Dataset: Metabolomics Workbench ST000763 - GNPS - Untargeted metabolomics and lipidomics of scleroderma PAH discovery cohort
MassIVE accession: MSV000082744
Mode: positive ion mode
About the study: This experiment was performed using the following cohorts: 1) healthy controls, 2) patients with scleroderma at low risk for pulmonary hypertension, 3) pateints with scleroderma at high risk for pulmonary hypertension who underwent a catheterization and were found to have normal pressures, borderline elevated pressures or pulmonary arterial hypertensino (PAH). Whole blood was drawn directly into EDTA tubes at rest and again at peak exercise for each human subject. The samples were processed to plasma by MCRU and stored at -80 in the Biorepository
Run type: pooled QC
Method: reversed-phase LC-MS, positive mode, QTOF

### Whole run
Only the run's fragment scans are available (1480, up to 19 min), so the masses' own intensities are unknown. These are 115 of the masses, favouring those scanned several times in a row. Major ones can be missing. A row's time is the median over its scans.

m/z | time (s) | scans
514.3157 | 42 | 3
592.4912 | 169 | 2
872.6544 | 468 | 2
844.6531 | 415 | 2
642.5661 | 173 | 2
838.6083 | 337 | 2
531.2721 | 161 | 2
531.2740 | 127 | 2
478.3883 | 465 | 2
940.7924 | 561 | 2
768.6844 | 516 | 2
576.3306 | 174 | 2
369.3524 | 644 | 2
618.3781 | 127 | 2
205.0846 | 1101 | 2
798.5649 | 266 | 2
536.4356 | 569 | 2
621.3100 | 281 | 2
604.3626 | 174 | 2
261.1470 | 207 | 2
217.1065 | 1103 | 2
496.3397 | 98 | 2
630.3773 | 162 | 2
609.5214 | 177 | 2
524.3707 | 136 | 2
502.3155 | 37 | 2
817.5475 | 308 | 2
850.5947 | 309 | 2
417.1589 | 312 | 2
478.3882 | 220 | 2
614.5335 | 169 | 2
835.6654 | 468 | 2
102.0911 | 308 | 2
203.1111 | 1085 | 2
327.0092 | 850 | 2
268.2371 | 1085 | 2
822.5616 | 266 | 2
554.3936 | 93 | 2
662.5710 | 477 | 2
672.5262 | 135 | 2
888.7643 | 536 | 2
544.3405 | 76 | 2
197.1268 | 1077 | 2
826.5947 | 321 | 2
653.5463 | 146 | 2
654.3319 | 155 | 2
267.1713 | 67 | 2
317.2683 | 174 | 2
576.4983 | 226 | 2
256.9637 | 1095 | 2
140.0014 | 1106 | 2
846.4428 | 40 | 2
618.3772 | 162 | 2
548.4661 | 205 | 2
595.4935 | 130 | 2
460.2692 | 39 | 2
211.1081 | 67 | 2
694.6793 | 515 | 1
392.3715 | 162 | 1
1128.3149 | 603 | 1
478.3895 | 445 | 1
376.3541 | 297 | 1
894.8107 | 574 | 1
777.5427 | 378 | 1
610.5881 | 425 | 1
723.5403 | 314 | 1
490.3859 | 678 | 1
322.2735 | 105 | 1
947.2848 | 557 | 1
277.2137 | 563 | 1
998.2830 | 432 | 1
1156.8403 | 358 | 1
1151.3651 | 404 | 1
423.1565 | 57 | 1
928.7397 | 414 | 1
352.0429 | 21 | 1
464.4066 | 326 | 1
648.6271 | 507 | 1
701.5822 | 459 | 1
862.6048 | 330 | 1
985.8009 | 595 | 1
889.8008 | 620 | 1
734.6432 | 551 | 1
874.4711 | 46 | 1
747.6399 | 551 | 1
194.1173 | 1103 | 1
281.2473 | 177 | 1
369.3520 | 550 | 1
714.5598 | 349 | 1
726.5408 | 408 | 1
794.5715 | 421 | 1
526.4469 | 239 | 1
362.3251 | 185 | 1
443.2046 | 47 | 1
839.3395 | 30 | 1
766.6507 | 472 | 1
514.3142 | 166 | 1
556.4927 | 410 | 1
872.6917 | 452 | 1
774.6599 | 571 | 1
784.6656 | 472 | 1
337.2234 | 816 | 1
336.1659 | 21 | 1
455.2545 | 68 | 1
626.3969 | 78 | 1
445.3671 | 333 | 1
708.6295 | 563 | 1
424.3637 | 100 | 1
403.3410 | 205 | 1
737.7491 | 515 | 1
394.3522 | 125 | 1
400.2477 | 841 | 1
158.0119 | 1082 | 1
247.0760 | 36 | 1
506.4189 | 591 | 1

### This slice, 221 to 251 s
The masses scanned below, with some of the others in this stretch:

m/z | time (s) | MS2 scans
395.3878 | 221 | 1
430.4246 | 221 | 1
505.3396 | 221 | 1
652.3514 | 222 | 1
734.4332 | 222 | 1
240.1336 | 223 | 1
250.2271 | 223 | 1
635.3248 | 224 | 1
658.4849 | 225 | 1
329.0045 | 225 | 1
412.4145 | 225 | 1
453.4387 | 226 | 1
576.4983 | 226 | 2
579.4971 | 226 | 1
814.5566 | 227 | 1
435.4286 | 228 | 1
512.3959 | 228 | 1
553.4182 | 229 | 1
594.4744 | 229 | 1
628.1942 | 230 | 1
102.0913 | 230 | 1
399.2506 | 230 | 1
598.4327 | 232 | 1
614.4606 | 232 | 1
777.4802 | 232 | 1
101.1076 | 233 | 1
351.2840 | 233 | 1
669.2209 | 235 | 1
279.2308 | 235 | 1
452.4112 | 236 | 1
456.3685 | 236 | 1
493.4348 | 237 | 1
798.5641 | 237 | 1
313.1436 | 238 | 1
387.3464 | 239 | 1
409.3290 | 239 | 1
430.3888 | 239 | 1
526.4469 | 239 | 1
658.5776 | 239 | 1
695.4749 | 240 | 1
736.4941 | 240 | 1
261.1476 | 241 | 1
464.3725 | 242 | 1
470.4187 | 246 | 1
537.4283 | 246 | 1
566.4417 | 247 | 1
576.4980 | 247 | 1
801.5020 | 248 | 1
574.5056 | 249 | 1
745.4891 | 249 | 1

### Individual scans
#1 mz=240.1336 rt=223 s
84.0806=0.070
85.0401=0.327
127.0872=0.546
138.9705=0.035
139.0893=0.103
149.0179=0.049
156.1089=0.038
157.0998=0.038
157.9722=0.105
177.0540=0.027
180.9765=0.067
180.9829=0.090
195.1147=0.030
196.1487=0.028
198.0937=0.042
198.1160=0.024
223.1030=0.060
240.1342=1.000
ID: Small ions: 127.0872 C6H11N2O+, 85.0401 C3H5N2O+, 84.0806 C5H10N+. Tentative formulas, best first: C11H18N3O3+ 0.10. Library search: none.

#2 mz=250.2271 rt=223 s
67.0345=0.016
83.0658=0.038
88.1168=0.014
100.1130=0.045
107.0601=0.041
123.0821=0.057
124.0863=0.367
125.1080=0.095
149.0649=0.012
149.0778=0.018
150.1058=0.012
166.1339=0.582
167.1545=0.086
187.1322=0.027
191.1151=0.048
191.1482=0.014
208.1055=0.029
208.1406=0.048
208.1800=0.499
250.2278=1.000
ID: C15H28N3+; most likely C15H27N3 as [M+H]+. No structure assigned.
Assigned peaks: 250.2278 C15H28N3+ precursor; 208.1800 C12H22N3+ (loss of C3H6); 167.1545 C10H19N2+ (loss of C5H9N); 166.1339 C9H16N3+ (loss of C6H12); 125.1080 C7H13N2+; 124.0863 C6H10N3+; 107.0601 C6H7N2+; 100.1130 C6H14N+

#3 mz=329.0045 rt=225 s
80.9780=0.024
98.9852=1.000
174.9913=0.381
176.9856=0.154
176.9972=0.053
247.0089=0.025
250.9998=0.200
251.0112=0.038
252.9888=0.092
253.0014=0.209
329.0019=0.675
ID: Tentative formulas, best first: C6H11N4O8P2+ 0.09. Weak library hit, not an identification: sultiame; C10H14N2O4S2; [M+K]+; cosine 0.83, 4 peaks.

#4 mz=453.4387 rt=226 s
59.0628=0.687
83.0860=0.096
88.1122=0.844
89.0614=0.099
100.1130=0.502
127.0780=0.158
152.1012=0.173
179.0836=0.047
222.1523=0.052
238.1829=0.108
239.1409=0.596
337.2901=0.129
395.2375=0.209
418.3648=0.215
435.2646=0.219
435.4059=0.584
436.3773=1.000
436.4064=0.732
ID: Ion formula probably C28H57N2O2+. Another ion of the same compound would help confirm this.

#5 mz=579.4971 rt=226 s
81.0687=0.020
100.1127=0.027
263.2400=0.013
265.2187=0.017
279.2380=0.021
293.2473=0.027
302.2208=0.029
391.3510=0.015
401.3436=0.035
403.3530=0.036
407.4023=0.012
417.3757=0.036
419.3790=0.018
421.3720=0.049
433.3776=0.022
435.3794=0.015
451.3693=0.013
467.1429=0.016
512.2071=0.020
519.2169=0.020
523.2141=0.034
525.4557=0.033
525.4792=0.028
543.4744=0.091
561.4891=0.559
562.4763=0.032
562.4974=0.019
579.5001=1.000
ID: C36H67O5+; most likely C36H66O5 as [M+H]+. No structure assigned. A better scan would help confirm this.
Assigned peaks: 579.5001 C36H67O5+ precursor; 561.4891 C36H65O4+ (loss of H2O); 417.3757 C28H49O2+; 293.2473 C19H33O2+

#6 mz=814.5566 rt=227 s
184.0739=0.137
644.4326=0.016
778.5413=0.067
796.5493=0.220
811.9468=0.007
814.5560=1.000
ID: Ion formula probably C44H81NO10P+. Class: Glycerophospholipids.
Assigned peaks: 814.5560 C44H81NO10P+ precursor; 796.5493 C44H79NO9P+ (loss of H2O); 778.5413 C44H77NO8P+ (loss of 2 H2O); 644.4326 C34H63NO8P+; 184.0739 C5H15NO4P+

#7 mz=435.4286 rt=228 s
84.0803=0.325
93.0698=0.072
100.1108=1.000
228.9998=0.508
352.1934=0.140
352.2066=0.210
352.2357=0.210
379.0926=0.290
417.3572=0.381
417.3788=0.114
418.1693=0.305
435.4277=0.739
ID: Ion formula probably C28H55N2O+. A better scan would help confirm this.

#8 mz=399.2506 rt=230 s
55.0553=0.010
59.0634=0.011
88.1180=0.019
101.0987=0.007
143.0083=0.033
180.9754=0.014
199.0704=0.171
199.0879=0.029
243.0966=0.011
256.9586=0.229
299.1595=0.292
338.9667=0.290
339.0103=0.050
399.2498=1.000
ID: Ion formula probably C18H40O7P+.

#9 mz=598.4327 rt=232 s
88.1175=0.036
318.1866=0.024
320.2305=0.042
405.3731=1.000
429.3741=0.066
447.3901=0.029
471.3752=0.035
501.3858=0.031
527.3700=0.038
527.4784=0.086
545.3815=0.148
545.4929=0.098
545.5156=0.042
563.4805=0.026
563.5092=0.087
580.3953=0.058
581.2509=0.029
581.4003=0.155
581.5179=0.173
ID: C33H60NO8+; most likely C33H56O8 as [M+NH4]+. No structure assigned. A better scan would help confirm this.
Assigned peaks: 545.3815 C33H53O6+ (loss of 2 H2O + NH3); 429.3741 C29H49O2+; 405.3731 C27H49O2+
Candidates for C33H56O8 [M+NH4]+, with the chance of each: CCCCCCCCCCCCCCCCCCCCCc1cc(O)cc(OC2OC(C(=O)O)C(O)C(O)C2O)c1 (in silico), p=0.17; other, p=0.83

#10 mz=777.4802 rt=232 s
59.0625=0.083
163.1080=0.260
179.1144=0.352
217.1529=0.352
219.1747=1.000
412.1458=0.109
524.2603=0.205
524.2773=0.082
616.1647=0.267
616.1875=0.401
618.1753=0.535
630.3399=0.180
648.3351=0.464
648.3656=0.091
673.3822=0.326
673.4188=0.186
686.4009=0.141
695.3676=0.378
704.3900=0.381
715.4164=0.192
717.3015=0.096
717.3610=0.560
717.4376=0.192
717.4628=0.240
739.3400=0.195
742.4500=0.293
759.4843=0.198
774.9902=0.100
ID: Losses from the precursor: C2H4O2 to 717.4628. Small ions: 163.1080 C6H15N2O3+. Formula: undetermined. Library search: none.

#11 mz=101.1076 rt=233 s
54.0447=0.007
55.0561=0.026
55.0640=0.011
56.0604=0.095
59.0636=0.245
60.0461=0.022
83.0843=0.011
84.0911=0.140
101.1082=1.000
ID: Ion formula probably C5H13N2+. May be an in-source fragment.

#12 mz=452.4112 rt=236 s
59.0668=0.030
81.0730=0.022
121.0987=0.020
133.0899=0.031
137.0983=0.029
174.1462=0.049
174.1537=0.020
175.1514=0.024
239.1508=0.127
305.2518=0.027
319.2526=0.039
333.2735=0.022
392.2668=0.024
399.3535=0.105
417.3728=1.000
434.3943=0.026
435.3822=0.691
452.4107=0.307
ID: Ion formula probably C28H54NO3+. Another ion of the same compound would help confirm this.
Assigned peaks: 452.4107 C28H54NO3+ precursor; 435.3822 C28H51O3+ (loss of NH3); 417.3728 C28H49O2+ (loss of H2O + NH3)

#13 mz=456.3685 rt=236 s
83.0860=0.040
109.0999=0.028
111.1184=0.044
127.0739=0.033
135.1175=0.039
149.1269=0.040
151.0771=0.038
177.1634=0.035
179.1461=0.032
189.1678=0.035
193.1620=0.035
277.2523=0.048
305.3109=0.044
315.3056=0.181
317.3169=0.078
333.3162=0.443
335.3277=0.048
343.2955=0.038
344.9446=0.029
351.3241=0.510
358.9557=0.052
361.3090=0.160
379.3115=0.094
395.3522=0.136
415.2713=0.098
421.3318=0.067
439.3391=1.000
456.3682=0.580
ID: Composition C26H50NO5+; not identified further. A better scan would help confirm this.

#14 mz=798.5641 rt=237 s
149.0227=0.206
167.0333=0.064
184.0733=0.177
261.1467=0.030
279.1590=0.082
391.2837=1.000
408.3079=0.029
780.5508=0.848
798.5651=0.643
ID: C44H81NO9P+; most likely C44H80NO9P as [M+H]+. No structure assigned. Class: Glycerophospholipids.
Assigned peaks: 798.5651 C44H81NO9P+ precursor; 780.5508 C44H79NO8P+ (loss of H2O); 391.2837 C24H39O4+; 279.1590 C16H23O4+; 184.0733 C5H15NO4P+; 167.0333 C8H7O4+; 149.0227 C8H5O3+

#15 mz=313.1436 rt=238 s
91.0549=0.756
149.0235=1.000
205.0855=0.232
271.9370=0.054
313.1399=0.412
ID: [M+H]+ of C19H20O4; probably Benzyl butyl phthalate, CCCCOC(=O)c1ccccc1C(=O)OCc1ccccc1 or a near isomer. Class: Benzene and substituted derivatives.
Assigned peaks: 205.0855 C12H13O3+; 149.0235 C8H5O3+; 91.0549 C7H7+
Candidates for C19H20O4 [M+H]+, with the chance of each: Benzyl butyl phthalate, CCCCOC(=O)c1ccccc1C(=O)OCc1ccccc1, p=0.45; other, p=0.55

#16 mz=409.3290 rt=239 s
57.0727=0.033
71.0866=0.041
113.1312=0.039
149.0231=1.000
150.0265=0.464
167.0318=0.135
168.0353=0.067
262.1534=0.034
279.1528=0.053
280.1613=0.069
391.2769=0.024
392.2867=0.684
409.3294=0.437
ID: Composition C23H46NaO4+; not identified further. Another ion of the same compound would help confirm this.

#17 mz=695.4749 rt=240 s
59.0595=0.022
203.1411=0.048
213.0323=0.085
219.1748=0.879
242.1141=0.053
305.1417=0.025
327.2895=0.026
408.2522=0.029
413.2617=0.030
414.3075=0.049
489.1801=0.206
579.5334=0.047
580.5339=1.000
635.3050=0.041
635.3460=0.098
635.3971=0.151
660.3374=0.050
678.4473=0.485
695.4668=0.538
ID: Ion formula probably C40H63N4O6+.
Assigned peaks: 678.4473 C40H60N3O6+ (loss of NH3); 635.3971 C37H53N3O6+•; 242.1141 C10H16N3O4+; 219.1748 C15H23O+

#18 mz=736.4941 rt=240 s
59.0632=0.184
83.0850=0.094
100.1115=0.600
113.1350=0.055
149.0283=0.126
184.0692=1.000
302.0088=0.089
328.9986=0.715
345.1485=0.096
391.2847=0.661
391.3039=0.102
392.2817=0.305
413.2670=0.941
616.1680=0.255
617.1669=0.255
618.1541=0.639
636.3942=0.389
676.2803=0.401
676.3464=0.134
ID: Small ions: 100.1115 C6H14N+, 83.0850 C6H11+. Formula: undetermined. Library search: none.

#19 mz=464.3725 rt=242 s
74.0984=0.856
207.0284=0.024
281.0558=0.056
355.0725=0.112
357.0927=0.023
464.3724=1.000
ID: Ion formula probably C28H50NO4+. A better scan would help confirm this.

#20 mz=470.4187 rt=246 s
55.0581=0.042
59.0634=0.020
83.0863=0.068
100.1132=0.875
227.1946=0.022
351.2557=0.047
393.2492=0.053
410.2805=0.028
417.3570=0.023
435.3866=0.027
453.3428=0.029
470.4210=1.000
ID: Composition C28H56NO4+; not identified further. A better scan would help confirm this.
Assigned peaks: 470.4210 C28H56NO4+ precursor; 100.1132 C6H14N+; 83.0863 C6H11+

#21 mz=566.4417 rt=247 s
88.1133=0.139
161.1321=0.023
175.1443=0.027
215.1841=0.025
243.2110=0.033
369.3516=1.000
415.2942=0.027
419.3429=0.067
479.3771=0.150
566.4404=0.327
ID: [M+NH4]+ of C33H56O6; a weak lead is cholesteryl galactoside, CC(C)CCCC(C)C1CCC2C3CC=C4CC(OC5OC(CO)C(O)C(O)C5O)CCC4(C)C3CCC12C or something close to it. Class: Steroids and steroid derivatives.
Assigned peaks: 566.4404 C33H60NO6+ precursor; 479.3771 C32H49NO2+•; 369.3516 C27H45+

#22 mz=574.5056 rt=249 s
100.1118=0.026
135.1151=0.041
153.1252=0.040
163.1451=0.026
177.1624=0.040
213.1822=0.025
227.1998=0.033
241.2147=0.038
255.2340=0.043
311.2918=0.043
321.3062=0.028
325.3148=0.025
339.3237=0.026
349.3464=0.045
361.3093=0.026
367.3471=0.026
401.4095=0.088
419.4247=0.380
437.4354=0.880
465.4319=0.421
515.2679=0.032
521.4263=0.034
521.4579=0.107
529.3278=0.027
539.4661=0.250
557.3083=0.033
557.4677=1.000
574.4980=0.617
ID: Tentative formulas, best first: C33H68NO6+ 0.57. If C33H68NO6+: fragments: 539.4661 C33H63O5+, 521.4579 C33H61O4+, 465.4319 C30H57O3+, 437.4354 C29H57O2+. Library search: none.

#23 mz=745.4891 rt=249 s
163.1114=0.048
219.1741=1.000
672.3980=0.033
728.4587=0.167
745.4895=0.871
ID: Tentatively CC(C)(C)c1cc(Cn2c(=O)n(Cc3cc(C(C)(C)C)c(O)c(C(C)(C)C)c3)c(=O)n(Cc3cc(C(C)(C)C)c(O)c(C(C)(C)C)c3)c2=O)ccc1O (C44H61N3O6, [M+NH4]+). Class: Benzene and substituted derivatives.
Assigned peaks: 745.4895 C44H65N4O6+ precursor; 219.1741 C15H23O+; 163.1114 C11H15O+
Candidates for C44H61N3O6 [M+NH4]+, with the chance of each: CC(C)(C)c1cc(Cn2c(=O)n(Cc3cc(C(C)(C)C)c(O)c(C(C)(C)C)c3)c(=O)n(Cc3cc(C(C)(C)C)c(O)c(C(C)(C)C)c3)c2=O)ccc1O, p=0.67; other, p=0.33

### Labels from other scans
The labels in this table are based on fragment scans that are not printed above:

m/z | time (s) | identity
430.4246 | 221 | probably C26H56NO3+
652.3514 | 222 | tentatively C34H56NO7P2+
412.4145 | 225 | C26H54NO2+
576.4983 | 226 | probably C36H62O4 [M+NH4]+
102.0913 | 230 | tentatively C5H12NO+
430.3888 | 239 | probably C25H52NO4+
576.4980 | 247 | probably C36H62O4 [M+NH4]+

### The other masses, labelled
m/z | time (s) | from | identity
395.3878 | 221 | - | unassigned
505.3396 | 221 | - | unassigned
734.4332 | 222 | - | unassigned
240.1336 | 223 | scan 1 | unassigned
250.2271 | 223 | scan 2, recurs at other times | probably C15H27N3 [M+H]+ (perhaps background, or a peak's tail)
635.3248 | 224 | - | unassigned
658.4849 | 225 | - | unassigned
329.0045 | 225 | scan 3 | unassigned
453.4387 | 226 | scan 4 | tentatively C28H57N2O2+
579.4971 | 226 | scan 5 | probably C36H66O5 [M+H]+
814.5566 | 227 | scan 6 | tentatively C44H81NO10P+
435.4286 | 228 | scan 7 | tentatively C28H55N2O+
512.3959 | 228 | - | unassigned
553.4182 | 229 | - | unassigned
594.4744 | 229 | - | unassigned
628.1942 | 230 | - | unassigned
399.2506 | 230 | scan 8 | tentatively C18H40O7P+
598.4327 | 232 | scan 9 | probably C33H56O8 [M+NH4]+
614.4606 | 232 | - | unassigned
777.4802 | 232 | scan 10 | unassigned
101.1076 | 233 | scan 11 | tentatively C5H13N2+
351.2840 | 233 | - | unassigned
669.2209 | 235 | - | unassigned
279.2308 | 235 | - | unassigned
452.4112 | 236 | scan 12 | tentatively C28H54NO3+
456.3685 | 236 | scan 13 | probably C26H50NO5+
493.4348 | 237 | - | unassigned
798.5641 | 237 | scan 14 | probably C44H80NO9P [M+H]+
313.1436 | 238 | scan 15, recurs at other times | likely Benzyl butyl phthalate or an isomer, C19H20O4 [M+H]+, usually a lab contaminant (perhaps background, or a peak's tail)
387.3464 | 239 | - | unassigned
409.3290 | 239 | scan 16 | probably C23H46NaO4+
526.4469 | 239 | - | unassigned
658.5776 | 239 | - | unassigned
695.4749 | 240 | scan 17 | tentatively C40H63N4O6+
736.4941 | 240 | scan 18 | unassigned
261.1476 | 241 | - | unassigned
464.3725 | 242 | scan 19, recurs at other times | tentatively C28H50NO4+ (perhaps background, or a peak's tail)
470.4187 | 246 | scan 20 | probably C28H56NO4+
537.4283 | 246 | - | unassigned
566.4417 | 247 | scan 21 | tentatively cholesteryl galactoside or an isomer, C33H56O6 [M+NH4]+
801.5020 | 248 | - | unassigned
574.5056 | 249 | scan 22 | unassigned
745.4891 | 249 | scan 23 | tentatively CC(C)(C)c1cc(Cn2c(=O)n(Cc3cc(C(C)(C)C)c(O)c(C(C)(C)C)c3)c(=O)n(Cc3cc(C(C)(C)C)c(O)c(C(C)(C)C)c3)c2=O)ccc1O, C44H61N3O6 [M+NH4]+, usually a lab contaminant